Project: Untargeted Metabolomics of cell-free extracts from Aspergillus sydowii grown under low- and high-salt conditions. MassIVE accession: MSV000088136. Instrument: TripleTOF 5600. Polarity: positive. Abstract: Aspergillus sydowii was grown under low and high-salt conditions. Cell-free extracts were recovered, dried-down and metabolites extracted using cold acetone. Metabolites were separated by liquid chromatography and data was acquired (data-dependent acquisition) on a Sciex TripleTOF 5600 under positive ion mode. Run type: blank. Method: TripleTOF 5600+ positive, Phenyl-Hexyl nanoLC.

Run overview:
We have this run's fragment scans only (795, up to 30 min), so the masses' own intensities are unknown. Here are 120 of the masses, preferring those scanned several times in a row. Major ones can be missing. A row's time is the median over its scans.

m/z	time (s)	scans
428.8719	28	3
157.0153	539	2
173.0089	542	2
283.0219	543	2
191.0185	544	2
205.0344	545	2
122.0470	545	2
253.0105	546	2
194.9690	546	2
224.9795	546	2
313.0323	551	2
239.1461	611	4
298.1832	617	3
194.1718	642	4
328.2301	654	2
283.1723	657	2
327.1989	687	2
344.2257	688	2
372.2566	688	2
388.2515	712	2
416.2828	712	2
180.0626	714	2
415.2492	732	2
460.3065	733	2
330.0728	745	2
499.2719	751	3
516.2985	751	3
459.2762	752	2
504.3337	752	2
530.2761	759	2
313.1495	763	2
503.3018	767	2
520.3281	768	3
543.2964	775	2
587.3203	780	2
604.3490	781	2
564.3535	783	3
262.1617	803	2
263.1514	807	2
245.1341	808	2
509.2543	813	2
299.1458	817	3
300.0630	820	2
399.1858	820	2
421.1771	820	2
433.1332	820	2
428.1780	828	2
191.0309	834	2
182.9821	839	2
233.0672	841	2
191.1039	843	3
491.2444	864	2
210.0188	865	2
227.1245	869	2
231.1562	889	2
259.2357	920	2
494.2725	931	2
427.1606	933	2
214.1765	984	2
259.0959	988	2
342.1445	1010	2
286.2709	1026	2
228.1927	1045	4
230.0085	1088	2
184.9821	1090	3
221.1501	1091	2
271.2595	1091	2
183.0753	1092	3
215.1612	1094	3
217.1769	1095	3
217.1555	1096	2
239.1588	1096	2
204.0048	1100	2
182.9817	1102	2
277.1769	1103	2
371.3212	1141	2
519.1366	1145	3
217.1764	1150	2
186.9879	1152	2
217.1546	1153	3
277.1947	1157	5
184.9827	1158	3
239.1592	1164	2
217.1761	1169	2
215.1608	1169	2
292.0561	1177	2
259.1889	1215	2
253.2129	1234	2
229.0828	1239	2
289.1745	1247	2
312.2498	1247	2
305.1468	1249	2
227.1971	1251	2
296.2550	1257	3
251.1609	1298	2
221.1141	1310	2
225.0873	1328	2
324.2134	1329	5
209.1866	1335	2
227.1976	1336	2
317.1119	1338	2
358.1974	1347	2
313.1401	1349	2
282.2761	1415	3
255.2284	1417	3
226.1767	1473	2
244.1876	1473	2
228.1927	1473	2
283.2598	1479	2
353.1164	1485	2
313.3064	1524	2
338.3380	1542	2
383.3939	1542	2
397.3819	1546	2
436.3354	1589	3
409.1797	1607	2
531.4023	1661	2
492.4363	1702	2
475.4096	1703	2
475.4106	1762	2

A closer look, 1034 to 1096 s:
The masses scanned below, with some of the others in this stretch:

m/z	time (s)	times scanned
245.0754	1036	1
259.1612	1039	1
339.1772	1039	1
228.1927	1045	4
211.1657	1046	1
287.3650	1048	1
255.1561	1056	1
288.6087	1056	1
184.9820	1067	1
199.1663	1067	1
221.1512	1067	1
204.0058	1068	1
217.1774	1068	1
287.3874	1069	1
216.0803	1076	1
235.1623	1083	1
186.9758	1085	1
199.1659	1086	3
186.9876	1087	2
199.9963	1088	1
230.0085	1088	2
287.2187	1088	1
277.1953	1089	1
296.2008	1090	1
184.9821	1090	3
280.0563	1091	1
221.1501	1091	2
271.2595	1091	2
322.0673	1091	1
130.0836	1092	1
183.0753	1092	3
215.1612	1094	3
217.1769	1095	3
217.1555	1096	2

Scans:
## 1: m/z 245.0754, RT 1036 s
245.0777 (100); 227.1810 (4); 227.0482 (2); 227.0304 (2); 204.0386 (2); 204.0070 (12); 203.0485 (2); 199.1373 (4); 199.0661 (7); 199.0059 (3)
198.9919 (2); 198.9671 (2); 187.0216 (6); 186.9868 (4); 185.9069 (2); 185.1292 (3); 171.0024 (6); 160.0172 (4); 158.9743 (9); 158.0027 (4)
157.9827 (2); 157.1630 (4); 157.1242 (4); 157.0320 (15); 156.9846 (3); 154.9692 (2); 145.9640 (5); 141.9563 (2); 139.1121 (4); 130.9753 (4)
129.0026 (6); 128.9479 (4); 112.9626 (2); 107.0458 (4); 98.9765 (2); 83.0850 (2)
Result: Small ions: 83.0850 C6H11+. No formula scored well. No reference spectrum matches.

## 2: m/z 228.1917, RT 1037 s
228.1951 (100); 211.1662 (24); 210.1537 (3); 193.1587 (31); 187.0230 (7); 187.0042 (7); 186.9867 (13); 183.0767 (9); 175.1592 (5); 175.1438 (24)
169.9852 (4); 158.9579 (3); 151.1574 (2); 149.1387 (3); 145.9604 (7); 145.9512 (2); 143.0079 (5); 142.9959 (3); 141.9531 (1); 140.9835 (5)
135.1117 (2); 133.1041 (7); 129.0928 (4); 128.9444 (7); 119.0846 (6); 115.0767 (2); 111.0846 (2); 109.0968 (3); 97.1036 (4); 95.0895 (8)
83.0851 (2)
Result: Losses from the precursor: NH3 to 211.1662. Small ions: 149.1387 C5H17N4O+. No formula scored well. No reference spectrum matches.

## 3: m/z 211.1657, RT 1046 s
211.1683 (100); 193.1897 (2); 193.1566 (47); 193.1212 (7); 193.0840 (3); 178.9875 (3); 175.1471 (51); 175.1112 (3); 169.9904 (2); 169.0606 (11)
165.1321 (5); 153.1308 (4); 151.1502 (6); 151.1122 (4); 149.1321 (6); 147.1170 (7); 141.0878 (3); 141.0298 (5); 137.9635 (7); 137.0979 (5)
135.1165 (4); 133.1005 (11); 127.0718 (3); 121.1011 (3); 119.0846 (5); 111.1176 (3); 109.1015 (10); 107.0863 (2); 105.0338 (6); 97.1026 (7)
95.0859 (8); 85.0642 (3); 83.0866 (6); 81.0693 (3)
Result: Losses from the precursor: H2O to 193.1566. Ranked ion formulas (unconfirmed): C11H24NaO2+ 0.12. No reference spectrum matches.

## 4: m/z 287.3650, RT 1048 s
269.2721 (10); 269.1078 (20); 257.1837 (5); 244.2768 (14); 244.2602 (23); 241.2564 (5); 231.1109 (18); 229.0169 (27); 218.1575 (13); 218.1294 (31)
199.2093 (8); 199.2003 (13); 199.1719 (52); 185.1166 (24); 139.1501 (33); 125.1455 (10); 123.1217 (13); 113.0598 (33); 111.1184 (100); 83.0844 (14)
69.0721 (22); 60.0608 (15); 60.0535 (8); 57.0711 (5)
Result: Small ions: 83.0844 C6H11+. No formula scored well. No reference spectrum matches.

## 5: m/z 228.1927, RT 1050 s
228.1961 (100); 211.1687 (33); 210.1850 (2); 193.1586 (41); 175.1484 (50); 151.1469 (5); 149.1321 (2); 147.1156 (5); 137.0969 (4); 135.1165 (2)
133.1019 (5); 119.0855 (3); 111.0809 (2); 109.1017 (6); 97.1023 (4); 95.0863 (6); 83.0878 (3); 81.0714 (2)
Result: The ion is C13H26NO2+. Estimated probability 1.00.
Peak assignments:
81.0714: C6H9+
95.0863: C7H11+
97.1023: C7H13+
109.1017: C8H13+
111.0809: C7H11O+
119.0855: C9H11+
133.1019: C10H13+
135.1165: C10H15+
147.1156: C11H15+
149.1321: C11H17+
151.1469: C11H19+
175.1484: C13H19+
193.1586: C13H21O+
210.1850: C13H24NO+
211.1687: C13H23O2+
228.1961: C13H26NO2+ precursor

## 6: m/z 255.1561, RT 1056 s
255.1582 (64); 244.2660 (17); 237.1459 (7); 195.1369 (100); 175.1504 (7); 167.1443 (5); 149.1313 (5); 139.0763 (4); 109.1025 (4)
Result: The ion is C12H24NaO4+. Estimated probability 0.92.
Peak assignments:
109.1025: C8H13+
139.0763: C8H11O2+
167.1443: C11H19O+
195.1369: C10H20NaO2+
237.1459: C12H22NaO3+
255.1582: C12H24NaO4+ precursor

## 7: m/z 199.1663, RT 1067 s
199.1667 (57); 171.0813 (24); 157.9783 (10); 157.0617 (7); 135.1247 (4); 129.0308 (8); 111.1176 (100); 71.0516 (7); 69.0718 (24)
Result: No formula scored well. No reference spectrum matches.

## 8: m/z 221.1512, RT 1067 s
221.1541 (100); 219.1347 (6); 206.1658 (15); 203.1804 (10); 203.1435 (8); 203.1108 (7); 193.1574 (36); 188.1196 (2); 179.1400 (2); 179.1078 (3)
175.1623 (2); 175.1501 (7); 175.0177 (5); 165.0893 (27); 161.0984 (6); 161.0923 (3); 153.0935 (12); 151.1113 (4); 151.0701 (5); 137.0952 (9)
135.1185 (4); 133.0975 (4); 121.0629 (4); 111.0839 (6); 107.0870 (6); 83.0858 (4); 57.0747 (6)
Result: The ion is C14H21O2+. This scan alone may not settle the call.

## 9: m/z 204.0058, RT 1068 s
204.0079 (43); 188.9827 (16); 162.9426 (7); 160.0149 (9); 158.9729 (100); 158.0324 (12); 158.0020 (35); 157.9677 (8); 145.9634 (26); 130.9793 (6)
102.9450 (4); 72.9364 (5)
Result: Reads as inorganic or metal-containing ion. Estimated probability 0.80.

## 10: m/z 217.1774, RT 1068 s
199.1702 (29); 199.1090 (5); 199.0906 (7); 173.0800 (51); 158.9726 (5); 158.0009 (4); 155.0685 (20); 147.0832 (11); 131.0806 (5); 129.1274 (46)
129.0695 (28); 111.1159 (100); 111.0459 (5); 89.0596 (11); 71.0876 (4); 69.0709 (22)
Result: C12H25O3+; most likely C12H24O3 as [M+H]+. No structure assigned. Estimated probability 0.94.
Structure candidates for C12H24O3 [M+H]+, most likely first:
CC(C)C(=O)OCC(C)(C)C(O)C(C)C, p=0.20
3-hydroxy-2,4,4-trimethylpentyl 2-methylpropanoate, CC(C)C(=O)OCC(C)C(O)C(C)(C)C, p=0.03
Propanoic acid, 2-methyl-, 2-ethyl-3-hydroxyhexyl ester, CCCC(O)C(CC)COC(=O)C(C)C, p=0.03
other, p=0.74
Peak assignments:
69.0709: C5H9+
71.0876: C5H11+
111.1159: C8H15+
129.1274: C8H17O+
199.1702: C12H23O2+

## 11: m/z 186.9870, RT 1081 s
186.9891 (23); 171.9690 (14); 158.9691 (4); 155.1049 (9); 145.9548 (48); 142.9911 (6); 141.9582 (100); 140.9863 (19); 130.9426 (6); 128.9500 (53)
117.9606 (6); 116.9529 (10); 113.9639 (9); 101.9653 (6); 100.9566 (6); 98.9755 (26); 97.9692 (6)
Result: Reads as inorganic or metal-containing ion. Estimated probability 0.80.

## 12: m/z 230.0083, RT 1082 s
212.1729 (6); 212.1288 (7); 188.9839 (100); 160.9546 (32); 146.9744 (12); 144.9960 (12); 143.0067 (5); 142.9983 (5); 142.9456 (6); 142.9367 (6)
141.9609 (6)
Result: Reads as inorganic or metal-containing ion. Estimated probability 0.80.

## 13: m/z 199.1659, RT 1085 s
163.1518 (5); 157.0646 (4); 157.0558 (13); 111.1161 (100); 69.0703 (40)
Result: No formula scored well. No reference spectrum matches.

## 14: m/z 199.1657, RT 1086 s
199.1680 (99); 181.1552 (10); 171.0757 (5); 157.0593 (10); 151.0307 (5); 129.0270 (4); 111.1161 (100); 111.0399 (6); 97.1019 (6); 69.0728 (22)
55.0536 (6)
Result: Losses from the precursor: H2O to 181.1552. No formula scored well. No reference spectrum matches.

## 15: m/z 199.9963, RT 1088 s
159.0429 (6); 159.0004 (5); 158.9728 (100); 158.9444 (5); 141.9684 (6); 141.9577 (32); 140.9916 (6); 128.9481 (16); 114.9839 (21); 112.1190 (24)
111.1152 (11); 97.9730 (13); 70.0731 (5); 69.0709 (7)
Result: No formula scored well. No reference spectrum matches.

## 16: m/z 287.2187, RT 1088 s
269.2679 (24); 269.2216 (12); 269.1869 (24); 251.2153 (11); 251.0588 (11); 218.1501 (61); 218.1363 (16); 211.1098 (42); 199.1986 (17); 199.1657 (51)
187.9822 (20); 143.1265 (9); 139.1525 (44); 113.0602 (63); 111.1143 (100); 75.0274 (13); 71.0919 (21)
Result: Best ion formula, uncertain: C16H31O4+. This scan alone may not settle the call.

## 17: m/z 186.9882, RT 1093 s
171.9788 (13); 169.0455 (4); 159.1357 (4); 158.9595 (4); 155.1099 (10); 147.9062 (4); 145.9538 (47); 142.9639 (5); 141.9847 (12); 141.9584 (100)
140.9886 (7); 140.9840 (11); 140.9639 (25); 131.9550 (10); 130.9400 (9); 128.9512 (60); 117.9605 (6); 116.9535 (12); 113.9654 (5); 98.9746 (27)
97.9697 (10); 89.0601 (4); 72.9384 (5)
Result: Reads as inorganic or metal-containing ion. Estimated probability 0.80.

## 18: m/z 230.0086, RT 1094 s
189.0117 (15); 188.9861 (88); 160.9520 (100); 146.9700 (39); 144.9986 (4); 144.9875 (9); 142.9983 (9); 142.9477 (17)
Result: Reads as inorganic or metal-containing ion. This scan alone may not settle the call. Estimated probability 0.77.

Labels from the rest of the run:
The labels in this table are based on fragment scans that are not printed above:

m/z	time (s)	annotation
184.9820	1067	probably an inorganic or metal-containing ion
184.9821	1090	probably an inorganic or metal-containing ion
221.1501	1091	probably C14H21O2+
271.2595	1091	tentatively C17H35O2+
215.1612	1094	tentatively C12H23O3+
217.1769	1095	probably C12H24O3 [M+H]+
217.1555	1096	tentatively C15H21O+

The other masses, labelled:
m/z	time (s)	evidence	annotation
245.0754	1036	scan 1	unassigned
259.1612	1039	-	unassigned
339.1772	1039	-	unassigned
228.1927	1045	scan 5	C13H26NO2+
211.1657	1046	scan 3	unassigned
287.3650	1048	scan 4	unassigned
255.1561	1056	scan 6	C12H24NaO4+
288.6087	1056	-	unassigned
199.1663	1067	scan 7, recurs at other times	unassigned (perhaps background, or a peak's tail)
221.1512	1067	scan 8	probably C14H21O2+
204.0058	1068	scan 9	probably an inorganic or metal-containing ion
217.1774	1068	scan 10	probably C12H24O3 [M+H]+
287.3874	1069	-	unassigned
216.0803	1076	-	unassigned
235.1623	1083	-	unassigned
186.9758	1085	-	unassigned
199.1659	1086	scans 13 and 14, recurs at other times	unassigned (perhaps background, or a peak's tail)
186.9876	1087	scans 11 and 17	probably an inorganic or metal-containing ion
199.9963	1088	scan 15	unassigned
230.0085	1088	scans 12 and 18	probably an inorganic or metal-containing ion
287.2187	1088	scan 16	tentatively C16H31O4+
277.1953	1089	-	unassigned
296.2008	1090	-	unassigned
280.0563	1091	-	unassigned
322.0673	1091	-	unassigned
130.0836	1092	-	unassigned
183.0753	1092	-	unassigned